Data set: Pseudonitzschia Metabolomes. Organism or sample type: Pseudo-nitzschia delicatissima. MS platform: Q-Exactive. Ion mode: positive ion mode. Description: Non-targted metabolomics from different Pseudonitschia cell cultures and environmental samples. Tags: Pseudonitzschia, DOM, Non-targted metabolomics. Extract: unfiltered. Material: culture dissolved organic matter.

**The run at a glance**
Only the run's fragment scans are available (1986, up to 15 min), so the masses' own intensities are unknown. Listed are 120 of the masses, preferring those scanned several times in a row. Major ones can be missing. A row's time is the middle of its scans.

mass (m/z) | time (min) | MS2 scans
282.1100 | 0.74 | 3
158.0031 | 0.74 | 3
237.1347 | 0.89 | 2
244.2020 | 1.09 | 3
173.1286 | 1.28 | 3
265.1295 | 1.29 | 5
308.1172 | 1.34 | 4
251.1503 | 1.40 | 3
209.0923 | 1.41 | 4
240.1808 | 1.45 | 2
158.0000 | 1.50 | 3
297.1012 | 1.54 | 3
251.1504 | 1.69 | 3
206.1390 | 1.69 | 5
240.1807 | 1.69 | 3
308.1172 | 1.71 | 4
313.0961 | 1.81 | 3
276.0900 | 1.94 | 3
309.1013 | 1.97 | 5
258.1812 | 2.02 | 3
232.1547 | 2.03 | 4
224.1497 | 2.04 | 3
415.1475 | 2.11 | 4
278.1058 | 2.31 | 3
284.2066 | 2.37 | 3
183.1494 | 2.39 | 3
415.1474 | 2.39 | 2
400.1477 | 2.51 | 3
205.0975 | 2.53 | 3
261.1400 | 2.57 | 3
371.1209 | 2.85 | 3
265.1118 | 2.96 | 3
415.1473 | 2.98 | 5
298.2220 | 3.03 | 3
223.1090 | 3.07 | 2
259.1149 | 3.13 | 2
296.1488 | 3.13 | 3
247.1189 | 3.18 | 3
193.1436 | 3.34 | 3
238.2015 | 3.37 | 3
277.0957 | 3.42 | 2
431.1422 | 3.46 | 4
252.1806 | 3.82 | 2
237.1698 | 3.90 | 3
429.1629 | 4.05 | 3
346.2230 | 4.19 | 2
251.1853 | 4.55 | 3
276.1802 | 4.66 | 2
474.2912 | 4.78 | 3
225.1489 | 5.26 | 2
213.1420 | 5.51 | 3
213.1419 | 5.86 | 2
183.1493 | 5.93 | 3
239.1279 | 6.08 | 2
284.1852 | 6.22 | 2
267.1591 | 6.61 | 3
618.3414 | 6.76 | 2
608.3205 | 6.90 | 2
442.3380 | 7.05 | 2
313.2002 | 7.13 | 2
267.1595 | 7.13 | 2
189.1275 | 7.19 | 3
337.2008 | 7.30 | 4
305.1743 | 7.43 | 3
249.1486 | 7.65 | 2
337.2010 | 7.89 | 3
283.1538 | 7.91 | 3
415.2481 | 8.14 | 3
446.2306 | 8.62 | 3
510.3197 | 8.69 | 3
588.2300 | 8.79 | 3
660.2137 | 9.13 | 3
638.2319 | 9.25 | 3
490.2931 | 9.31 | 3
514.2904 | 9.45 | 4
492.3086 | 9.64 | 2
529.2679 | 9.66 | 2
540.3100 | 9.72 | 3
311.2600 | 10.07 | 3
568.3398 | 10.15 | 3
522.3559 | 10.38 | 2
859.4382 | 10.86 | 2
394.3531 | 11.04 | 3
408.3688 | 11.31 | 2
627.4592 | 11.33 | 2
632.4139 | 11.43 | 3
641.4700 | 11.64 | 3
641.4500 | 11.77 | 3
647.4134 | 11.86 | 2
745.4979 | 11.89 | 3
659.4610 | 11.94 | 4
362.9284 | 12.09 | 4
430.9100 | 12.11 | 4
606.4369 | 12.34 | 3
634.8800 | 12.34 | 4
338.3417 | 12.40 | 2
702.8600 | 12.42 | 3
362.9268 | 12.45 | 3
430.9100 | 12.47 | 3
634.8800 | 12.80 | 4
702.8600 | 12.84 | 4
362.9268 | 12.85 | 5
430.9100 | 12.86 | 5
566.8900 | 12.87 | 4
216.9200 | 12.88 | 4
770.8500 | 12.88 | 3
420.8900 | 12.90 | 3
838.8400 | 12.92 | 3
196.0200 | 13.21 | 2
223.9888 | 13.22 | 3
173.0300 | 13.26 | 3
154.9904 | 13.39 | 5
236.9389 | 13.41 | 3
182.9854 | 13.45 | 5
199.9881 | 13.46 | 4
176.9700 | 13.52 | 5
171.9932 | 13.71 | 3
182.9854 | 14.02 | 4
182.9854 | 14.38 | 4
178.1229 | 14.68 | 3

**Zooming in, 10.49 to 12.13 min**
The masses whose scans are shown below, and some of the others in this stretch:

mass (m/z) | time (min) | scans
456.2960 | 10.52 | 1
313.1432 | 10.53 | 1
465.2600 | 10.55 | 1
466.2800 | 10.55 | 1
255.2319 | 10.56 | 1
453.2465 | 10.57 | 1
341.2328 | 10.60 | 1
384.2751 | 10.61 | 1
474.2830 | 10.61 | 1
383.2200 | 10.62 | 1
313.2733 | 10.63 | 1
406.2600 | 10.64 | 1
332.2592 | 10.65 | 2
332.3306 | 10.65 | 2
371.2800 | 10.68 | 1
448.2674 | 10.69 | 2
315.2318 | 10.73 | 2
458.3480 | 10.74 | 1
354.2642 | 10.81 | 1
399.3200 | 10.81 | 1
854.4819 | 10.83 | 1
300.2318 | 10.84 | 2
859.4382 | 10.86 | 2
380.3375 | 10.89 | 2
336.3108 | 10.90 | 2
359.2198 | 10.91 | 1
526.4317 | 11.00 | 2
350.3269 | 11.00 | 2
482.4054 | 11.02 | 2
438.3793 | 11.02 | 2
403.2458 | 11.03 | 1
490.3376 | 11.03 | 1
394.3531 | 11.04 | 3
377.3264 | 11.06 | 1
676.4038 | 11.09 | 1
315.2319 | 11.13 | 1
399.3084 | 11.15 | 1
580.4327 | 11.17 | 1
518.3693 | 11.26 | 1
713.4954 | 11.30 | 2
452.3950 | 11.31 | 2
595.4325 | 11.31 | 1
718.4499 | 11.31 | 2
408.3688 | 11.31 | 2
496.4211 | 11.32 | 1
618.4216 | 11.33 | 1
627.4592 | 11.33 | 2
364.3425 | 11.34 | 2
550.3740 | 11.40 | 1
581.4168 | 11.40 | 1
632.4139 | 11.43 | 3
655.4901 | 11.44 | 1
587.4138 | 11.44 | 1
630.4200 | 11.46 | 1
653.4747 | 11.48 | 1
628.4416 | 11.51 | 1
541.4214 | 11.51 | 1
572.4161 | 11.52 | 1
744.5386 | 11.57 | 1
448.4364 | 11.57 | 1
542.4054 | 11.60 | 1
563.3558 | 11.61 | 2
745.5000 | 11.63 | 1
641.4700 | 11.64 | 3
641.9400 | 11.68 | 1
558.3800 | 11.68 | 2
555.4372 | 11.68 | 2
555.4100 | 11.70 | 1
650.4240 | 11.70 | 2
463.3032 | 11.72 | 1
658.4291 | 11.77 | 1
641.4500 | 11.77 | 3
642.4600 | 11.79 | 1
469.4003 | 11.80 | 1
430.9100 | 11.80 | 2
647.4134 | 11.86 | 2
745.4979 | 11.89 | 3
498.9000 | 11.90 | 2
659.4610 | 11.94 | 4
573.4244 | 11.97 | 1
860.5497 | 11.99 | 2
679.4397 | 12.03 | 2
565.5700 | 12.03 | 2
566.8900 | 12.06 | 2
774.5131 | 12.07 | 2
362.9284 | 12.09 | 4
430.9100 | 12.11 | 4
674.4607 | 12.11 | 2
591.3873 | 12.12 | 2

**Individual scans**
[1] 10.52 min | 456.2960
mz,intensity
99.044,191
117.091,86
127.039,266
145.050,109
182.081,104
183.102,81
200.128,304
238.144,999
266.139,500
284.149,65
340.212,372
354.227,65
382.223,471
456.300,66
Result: Tentative composition C24H42NO7+.
Peaks: 99.044 C5H7O2+ | 117.091 C6H13O2+ | 127.039 C6H7O3+ | 145.050 C6H9O4+ | 182.081 C9H12NO3+ | 183.102 C10H15O3+ | 200.128 C10H18NO3+ | 238.144 C13H20NO3+ | 266.139 C14H20NO4+ | 284.149 C14H22NO5+ | 340.212 C18H30NO5+ | 354.227 C19H32NO5+ | 382.223 C20H32NO6+ (loss of C4H10O) | 456.300 C24H42NO7+ precursor

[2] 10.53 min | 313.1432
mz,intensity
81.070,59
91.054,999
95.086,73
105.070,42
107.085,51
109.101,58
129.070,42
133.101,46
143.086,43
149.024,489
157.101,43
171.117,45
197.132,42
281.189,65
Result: [M+H]+ of C19H20O4; probably Benzyl butyl phthalate, CCCCOC(=O)c1ccccc1C(=O)OCc1ccccc1 or a near isomer.
Peaks: 81.070 C6H9+ | 91.054 C7H7+ | 95.086 C7H11+ | 105.070 C8H9+ | 107.085 C8H11+ | 109.101 C8H13+ | 129.070 C10H9+ | 133.101 C10H13+ | 143.086 C11H11+ | 149.024 C8H5O3+ | 157.101 C12H13+ | 171.117 C13H15+ | 197.132 C15H17+

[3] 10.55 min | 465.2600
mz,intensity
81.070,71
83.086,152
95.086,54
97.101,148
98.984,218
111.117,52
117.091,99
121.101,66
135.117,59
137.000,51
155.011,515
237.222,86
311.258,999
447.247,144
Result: Tentative composition C22H42O8P+. Class: Glycerophospholipids.
Peaks: 81.070 C6H9+ | 83.086 C6H11+ | 95.086 C7H11+ | 97.101 C7H13+ | 98.984 H4O4P+ | 111.117 C8H15+ | 117.091 C6H13O2+ | 121.101 C9H13+ | 135.117 C10H15+ | 137.000 C3H6O4P+ | 155.011 C3H8O5P+ | 237.222 C16H29O+ | 311.258 C19H35O3+

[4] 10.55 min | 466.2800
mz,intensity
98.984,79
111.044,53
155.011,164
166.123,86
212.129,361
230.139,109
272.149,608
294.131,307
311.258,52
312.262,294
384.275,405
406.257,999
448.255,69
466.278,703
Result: Tentative composition C25H40NO7+. This ion alone may not settle the call.

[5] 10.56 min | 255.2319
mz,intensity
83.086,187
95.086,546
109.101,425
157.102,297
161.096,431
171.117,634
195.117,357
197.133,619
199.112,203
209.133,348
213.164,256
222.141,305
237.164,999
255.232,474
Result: The ion is C16H31O2+. A better scan would help confirm this.

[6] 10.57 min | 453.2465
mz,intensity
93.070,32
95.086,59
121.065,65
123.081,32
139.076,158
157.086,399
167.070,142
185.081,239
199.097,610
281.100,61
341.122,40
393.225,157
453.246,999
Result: Mass differences fit C2H4O2 to 393.225. Small ions: 157.086 C8H13O3+, 123.081 C8H11O+, 121.065 C8H9O+, 95.086 C7H11+, 93.070 C7H9+. Formula candidates: C22H38NaO8+, score 0.10. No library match.

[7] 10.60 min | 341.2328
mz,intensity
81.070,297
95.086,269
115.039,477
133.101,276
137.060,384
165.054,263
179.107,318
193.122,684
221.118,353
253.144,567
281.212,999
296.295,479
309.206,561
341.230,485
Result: Likely formula C19H32O5 ([M+H]+, ion C19H33O5+).
Peaks: 81.070 C6H9+ | 95.086 C7H11+ | 115.039 C5H7O3+ | 133.101 C10H13+ | 137.060 C8H9O2+ | 165.054 C9H9O3+ | 179.107 C11H15O2+ | 193.122 C12H17O2+ | 253.144 C14H21O4+ (loss of C5H12O) | 281.212 C17H29O3+ (loss of C2H4O2) | 309.206 C18H29O4+ (loss of CH4O) | 341.230 C19H33O5+ precursor

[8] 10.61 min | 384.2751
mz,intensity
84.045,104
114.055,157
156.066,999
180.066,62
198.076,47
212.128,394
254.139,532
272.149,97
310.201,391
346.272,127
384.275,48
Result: Tentative composition C21H38NO5+.
Peaks: 84.045 C4H6NO+ | 114.055 C5H8NO2+ | 156.066 C7H10NO3+ | 180.066 C9H10NO3+ | 198.076 C9H12NO4+ | 212.128 C11H18NO3+ | 254.139 C13H20NO4+ | 272.149 C13H22NO5+ | 310.201 C17H28NO4+ (loss of C4H10O) | 384.275 C21H38NO5+ precursor

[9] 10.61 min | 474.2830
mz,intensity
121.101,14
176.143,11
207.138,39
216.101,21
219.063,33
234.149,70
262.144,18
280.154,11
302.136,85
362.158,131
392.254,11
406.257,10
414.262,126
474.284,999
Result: Likely formula C25H41NO6 ([M+Na]+, ion C25H41NNaO6+).
Peaks: 121.101 C9H13+ | 176.143 C12H18N+ | 207.138 C13H19O2+ | 216.101 C11H15NNaO2+ | 219.063 C10H12NaO4+ | 234.149 C14H20NO2+ | 262.144 C15H20NO3+ | 280.154 C15H22NO4+ | 302.136 C15H21NNaO4+ | 362.158 C17H25NNaO6+ | 406.257 C21H37NNaO5+ (loss of C4H4O) | 414.262 C23H37NNaO4+ (loss of C2H4O2) | 474.284 C25H41NNaO6+ precursor

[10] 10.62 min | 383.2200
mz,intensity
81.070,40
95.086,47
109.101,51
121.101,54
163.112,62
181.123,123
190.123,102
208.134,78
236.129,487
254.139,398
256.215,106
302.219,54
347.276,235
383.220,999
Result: The ion is C22H32NaO4+. A better scan would help confirm this.

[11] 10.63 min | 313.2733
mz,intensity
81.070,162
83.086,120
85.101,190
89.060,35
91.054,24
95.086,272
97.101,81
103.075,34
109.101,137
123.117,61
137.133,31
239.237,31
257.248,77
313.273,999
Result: A weak lead: MG 16:0, C19H38O4, [M+H-H2O]+.
Peaks: 81.070 C6H9+ | 83.086 C6H11+ | 85.101 C6H13+ | 91.054 C7H7+ | 95.086 C7H11+ | 97.101 C7H13+ | 103.075 C5H11O2+ | 109.101 C8H13+ | 123.117 C9H15+ | 137.133 C10H17+ | 239.237 C16H31O+ (loss of C3H6O2) | 257.248 C16H33O2+ (loss of C3H4O) | 313.273 C19H37O3+ precursor

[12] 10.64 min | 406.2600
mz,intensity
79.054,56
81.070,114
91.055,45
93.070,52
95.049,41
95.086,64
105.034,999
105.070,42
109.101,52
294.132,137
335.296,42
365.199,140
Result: Small ions: 109.101 C8H13+, 95.086 C7H11+, 93.070 C7H9+, 81.070 C6H9+, 79.054 C6H7+. Formula candidates: C23H36NO5+, score 0.33. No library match.

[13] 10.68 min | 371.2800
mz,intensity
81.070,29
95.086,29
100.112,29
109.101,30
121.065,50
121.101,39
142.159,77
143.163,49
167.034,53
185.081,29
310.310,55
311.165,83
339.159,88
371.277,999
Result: Small ions: 142.159 C9H20N+, 121.101 C9H13+, 121.065 C8H9O+, 109.101 C8H13+, 100.112 C6H14N+, 95.086 C7H11+, 81.070 C6H9+. Formula: undetermined. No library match.

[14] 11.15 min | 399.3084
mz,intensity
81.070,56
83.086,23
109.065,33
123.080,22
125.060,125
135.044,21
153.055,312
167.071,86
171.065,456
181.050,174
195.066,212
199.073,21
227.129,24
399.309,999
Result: The ion is C21H44NaO5+. This ion alone may not settle the call.

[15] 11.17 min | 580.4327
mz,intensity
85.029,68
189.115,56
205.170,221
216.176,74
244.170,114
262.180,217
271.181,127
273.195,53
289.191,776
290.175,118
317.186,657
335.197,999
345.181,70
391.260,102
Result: Small ions: 85.029 C4H5O2+. Formula candidates: C32H58N3O6+, score 0.49. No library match.

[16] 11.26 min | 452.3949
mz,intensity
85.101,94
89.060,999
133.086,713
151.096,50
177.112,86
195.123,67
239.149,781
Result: [M+NH4]+ of C24H50O6; probably CCCCCCCCCCCCCCOCCOCCOCCOCCOCCO or a near isomer. Class: Organooxygen compounds.
Peaks: 85.101 C6H13+ | 151.096 C6H15O4+ | 195.123 C8H19O5+ | 239.149 C10H23O6+

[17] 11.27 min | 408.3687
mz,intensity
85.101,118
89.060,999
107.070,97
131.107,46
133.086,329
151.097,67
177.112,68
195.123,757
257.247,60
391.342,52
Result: Tentatively 2-[2-[2-(2-tetradecoxyethoxy)ethoxy]ethoxy]ethanol, CCCCCCCCCCCCCCOCCOCCOCCOCCO or a related isomer (C22H46O5, [M+NH4]+). Class: Organooxygen compounds.
Peaks: 85.101 C6H13+ | 107.070 C4H11O3+ | 131.107 C7H15O2+ | 151.097 C6H15O4+ | 195.123 C8H19O5+ | 391.342 C22H47O5+ (loss of NH3)

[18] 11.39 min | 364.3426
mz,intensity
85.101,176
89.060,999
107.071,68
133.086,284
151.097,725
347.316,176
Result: Tentatively 2-[2-(2-tetradecoxyethoxy)ethoxy]ethanol, CCCCCCCCCCCCCCOCCOCCOCCO or a related isomer (C20H42O4, [M+NH4]+).
Peaks: 85.101 C6H13+ | 107.071 C4H11O3+ | 151.097 C6H15O4+ | 347.316 C20H43O4+ (loss of NH3)

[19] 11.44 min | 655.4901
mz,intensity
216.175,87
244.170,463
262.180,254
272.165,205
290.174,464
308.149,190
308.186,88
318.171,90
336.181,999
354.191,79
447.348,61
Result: Formula candidates: C36H67N2O8+, score 0.22. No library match.

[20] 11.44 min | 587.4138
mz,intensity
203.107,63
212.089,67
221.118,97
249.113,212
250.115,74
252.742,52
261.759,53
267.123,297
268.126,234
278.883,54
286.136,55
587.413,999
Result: Formula candidates: C32H59O9+, score 0.12. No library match.

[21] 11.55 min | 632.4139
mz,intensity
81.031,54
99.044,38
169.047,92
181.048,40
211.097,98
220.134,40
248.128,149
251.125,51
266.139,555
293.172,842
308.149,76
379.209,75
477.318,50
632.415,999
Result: Tentative composition C34H59NNaO8+. This ion alone may not settle the call.
Peaks: 81.031 C3H6NaO+ | 99.044 C5H7O2+ | 169.047 C6H10NaO4+ | 181.048 C7H10NaO4+ | 211.097 C11H15O4+ | 220.134 C13H18NO2+ | 248.128 C14H18NO3+ | 251.125 C12H20NaO4+ | 266.139 C14H20NO4+ | 293.172 C15H26NaO4+ | 308.149 C16H22NO5+ | 379.209 C19H32NaO6+ | 477.318 C26H46NaO6+ | 632.415 C34H59NNaO8+ precursor

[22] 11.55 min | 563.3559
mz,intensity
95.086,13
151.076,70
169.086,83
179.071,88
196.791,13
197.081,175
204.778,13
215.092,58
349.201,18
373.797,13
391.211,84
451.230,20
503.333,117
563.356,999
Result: Tentative composition C30H52NaO8+. This ion alone may not settle the call.
Peaks: 95.086 C7H11+ | 151.076 C9H11O2+ | 169.086 C9H13O3+ | 179.071 C10H11O3+ | 197.081 C10H13O4+ | 215.092 C10H15O5+ | 391.211 C20H32NaO6+ | 451.230 C22H36NaO8+ | 503.333 C28H48NaO6+ (loss of C2H4O2) | 563.356 C30H52NaO8+ precursor

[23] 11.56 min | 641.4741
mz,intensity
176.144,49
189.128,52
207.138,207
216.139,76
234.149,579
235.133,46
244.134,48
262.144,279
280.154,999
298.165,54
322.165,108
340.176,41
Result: Tentative composition C35H65N2O8+.
Peaks: 176.144 C12H18N+ | 189.128 C13H17O+ | 207.138 C13H19O2+ | 216.139 C14H18NO+ | 234.149 C14H20NO2+ | 235.133 C14H19O3+ | 244.134 C15H18NO2+ | 262.144 C15H20NO3+ | 280.154 C15H22NO4+ | 298.165 C15H24NO5+ | 322.165 C17H24NO5+ | 340.176 C17H26NO6+

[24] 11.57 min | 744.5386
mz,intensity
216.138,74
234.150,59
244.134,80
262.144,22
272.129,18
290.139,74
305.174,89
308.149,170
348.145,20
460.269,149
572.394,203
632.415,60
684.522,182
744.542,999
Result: Formula candidates: C44H74NO8+, score 0.13; C42H75NNaO8+, score 0.12. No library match.

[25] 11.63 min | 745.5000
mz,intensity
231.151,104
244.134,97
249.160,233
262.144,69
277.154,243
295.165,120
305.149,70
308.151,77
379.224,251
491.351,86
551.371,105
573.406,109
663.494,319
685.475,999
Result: Tentative composition C40H70N2NaO9+. A better scan would help confirm this.
Peaks: 231.151 C14H19N2O+ | 244.134 C15H18NO2+ | 249.160 C14H21N2O2+ | 262.144 C15H20NO3+ | 277.154 C15H21N2O3+ | 295.165 C15H23N2O4+ | 308.151 C16H22NO5+ | 573.406 C37H53N2O3+ | 685.475 C38H66N2NaO7+ (loss of C2H4O2)

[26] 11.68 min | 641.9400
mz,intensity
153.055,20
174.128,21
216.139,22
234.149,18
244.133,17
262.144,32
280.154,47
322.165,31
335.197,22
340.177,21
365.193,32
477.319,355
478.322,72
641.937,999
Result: Small ions: 174.128 C12H16N+, 153.055 C8H9O3+. Formula: undetermined. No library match.

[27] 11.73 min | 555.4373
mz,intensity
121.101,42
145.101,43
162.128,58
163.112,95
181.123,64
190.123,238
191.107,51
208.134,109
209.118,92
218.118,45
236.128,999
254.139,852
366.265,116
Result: Tentative composition C31H59N2O6+.
Peaks: 121.101 C9H13+ | 145.101 C11H13+ | 162.128 C11H16N+ | 163.112 C11H15O+ | 181.123 C11H17O2+ | 190.123 C12H16NO+ | 191.107 C12H15O2+ | 208.134 C12H18NO2+ | 209.118 C12H17O3+ | 218.118 C13H16NO2+ | 236.128 C13H18NO3+ | 254.139 C13H20NO4+ | 366.265 C21H36NO4+

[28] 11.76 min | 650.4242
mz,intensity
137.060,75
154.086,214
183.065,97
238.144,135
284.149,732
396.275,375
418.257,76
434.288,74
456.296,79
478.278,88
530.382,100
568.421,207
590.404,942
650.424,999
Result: Likely formula C34H61NO9 ([M+Na]+, ion C34H61NNaO9+).
Peaks: 137.060 C8H9O2+ | 154.086 C8H12NO2+ | 183.065 C9H11O4+ | 238.144 C13H20NO3+ | 284.149 C14H22NO5+ | 396.275 C22H38NO5+ | 418.257 C22H37NNaO5+ | 434.288 C23H41NNaO5+ | 478.278 C24H41NNaO7+ | 590.404 C32H57NNaO7+ (loss of C2H4O2) | 650.424 C34H61NNaO9+ precursor

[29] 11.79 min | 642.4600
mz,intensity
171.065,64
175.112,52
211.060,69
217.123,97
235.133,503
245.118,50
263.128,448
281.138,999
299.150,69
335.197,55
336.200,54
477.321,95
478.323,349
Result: Tentative composition C35H64NO9+. This ion alone may not settle the call.
Peaks: 171.065 C8H11O4+ | 175.112 C12H15O+ | 211.060 C10H11O5+ | 217.123 C14H17O2+ | 235.133 C14H19O3+ | 245.118 C15H17O3+ | 263.128 C15H19O4+ | 281.138 C15H21O5+ | 299.150 C15H23O6+

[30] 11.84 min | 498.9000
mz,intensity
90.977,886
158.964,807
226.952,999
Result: Likely salt cluster ion.

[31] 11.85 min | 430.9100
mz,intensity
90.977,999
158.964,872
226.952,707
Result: Likely salt cluster ion.

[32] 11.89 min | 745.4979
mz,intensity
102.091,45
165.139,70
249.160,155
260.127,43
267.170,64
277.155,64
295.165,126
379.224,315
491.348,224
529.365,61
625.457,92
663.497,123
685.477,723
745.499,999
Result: Likely formula C40H70N2O9 ([M+Na]+, ion C40H70N2NaO9+).
Peaks: 102.091 C5H12NO+ | 165.139 C10H17N2+ | 249.160 C14H21N2O2+ | 260.127 C15H18NO3+ | 267.170 C14H23N2O3+ | 295.165 C15H23N2O4+ | 529.365 C31H49N2O5+ | 663.497 C38H67N2O7+ (loss of C2H3NaO2) | 685.477 C38H66N2NaO7+ (loss of C2H4O2) | 745.499 C40H70N2NaO9+ precursor

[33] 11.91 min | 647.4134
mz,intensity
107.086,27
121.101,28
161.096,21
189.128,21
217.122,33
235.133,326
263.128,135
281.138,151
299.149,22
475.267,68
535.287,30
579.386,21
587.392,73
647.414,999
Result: Tentative composition C35H60NaO9+.
Peaks: 107.086 C8H11+ | 121.101 C9H13+ | 161.096 C11H13O+ | 189.128 C13H17O+ | 217.122 C14H17O2+ | 235.133 C14H19O3+ | 263.128 C15H19O4+ | 281.138 C15H21O5+ | 299.149 C15H23O6+ | 475.267 C25H40NaO7+ | 535.287 C27H44NaO9+ | 579.386 C31H56NaO8+ (loss of C4H4O) | 587.392 C33H56NaO7+ (loss of C2H4O2) | 647.414 C35H60NaO9+ precursor

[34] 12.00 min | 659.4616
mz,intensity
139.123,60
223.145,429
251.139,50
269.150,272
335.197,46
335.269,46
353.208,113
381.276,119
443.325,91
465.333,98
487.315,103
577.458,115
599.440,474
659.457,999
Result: Mass differences fit C2H4O2 to 599.440. Small ions: 139.123 C8H15N2+. Formula candidates: C38H63N2O7+, score 0.09. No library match.

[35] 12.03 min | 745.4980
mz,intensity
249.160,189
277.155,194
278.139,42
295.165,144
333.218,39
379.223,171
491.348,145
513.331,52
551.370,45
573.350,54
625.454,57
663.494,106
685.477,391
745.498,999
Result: Likely formula C40H70N2O9 ([M+Na]+, ion C40H70N2NaO9+).
Peaks: 249.160 C14H21N2O2+ | 277.155 C15H21N2O3+ | 278.139 C15H20NO4+ | 295.165 C15H23N2O4+ | 513.331 C28H46N2NaO5+ | 573.350 C30H50N2NaO7+ | 625.454 C36H62N2NaO5+ | 685.477 C38H66N2NaO7+ (loss of C2H4O2) | 745.498 C40H70N2NaO9+ precursor

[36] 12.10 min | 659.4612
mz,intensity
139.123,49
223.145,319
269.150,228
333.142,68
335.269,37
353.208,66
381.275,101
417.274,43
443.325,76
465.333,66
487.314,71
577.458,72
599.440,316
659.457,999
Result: Mass differences fit C2H4O2 to 599.440. Small ions: 139.123 C8H15N2+. Formula: undetermined. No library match.

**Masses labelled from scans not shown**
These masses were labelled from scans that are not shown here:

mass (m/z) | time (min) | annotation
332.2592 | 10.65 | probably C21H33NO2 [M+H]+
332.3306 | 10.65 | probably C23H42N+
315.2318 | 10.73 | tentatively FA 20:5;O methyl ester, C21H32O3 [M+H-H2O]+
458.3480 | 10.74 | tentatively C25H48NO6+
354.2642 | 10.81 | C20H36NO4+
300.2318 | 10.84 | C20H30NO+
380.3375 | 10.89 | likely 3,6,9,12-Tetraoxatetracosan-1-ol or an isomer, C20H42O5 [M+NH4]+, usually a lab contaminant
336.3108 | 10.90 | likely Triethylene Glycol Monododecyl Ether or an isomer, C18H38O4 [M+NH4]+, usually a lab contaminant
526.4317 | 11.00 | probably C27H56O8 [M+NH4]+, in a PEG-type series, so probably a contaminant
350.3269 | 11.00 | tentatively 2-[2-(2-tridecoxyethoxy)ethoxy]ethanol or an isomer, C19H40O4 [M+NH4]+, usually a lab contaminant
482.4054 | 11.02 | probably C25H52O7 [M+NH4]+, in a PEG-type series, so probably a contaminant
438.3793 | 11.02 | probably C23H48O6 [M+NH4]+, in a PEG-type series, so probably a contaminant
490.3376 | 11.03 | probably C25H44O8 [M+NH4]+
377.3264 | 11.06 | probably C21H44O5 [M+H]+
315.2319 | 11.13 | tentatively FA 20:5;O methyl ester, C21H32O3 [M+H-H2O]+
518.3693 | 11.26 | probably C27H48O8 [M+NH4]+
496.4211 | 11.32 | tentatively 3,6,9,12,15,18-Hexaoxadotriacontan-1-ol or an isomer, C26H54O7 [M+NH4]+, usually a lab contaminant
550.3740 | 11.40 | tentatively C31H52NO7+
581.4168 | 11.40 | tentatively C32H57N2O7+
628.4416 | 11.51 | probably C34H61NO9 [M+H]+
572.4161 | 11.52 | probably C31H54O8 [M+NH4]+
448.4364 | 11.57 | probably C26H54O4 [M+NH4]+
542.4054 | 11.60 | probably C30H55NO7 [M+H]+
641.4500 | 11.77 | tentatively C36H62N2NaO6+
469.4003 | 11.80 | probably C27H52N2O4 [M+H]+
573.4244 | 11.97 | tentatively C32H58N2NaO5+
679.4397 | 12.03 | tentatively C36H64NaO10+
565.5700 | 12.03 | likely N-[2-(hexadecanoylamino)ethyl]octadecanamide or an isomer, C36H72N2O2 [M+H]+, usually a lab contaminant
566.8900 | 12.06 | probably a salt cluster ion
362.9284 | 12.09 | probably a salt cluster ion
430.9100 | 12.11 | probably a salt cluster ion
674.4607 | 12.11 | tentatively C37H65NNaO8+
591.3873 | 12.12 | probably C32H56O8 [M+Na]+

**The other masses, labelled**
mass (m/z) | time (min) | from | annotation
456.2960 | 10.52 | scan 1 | tentatively C24H42NO7+
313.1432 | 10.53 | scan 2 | likely Benzyl butyl phthalate or an isomer, C19H20O4 [M+H]+, usually a lab contaminant
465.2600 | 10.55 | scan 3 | tentatively C22H42O8P+
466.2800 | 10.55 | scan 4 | tentatively C25H40NO7+
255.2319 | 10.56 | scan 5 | probably C16H31O2+
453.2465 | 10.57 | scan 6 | unknown
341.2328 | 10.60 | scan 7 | probably C19H32O5 [M+H]+
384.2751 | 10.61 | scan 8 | tentatively C21H38NO5+
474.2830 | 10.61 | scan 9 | probably C25H41NO6 [M+Na]+
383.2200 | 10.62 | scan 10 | probably C22H32NaO4+
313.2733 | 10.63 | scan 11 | tentatively MG 16:0, C19H38O4 [M+H-H2O]+
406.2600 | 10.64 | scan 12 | unknown
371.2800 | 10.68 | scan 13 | unknown
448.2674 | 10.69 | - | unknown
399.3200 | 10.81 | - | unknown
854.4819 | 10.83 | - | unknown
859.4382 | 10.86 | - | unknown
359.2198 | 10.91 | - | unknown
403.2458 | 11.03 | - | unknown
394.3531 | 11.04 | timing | probably [M+NH4]+ of the molecule that gives 377.3264 (C21H44O5)
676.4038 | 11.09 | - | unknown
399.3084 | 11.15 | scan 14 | probably C21H44NaO5+
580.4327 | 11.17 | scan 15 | unknown
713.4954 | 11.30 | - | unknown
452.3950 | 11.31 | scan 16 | likely CCCCCCCCCCCCCCOCCOCCOCCOCCOCCO or an isomer, C24H50O6 [M+NH4]+, usually a lab contaminant
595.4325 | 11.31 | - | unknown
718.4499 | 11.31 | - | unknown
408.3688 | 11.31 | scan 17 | tentatively 2-[2-[2-(2-tetradecoxyethoxy)ethoxy]ethoxy]ethanol or an isomer, C22H46O5 [M+NH4]+, usually a lab contaminant
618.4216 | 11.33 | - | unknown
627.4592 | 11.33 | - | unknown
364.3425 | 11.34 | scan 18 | tentatively 2-[2-(2-tetradecoxyethoxy)ethoxy]ethanol or an isomer, C20H42O4 [M+NH4]+, usually a lab contaminant
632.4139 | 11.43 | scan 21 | tentatively C34H59NNaO8+
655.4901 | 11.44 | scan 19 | unknown
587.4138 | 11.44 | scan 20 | unknown
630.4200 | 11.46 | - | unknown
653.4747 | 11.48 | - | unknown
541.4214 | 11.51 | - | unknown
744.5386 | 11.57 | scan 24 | unknown
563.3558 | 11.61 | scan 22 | tentatively C30H52NaO8+
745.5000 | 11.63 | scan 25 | tentatively C40H70N2NaO9+
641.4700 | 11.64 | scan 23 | tentatively C35H65N2O8+
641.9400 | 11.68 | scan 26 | unknown
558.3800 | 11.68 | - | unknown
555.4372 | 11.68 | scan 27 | tentatively C31H59N2O6+
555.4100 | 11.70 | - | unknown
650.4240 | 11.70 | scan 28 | probably C34H61NO9 [M+Na]+
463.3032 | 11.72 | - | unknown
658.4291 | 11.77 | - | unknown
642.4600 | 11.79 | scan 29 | tentatively C35H64NO9+
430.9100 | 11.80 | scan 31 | probably a salt cluster ion
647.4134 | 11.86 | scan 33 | tentatively C35H60NaO9+
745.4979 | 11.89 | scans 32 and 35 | probably C40H70N2O9 [M+Na]+
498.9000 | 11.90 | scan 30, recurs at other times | probably a salt cluster ion (perhaps background, or a peak's tail)
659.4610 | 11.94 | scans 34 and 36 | unknown
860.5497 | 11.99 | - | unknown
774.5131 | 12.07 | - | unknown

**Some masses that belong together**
- At 11.06 min, 2 masses probably come from one molecule, C21H44O5: 377.3264 [M+H]+ and 394.3531 [M+NH4]+.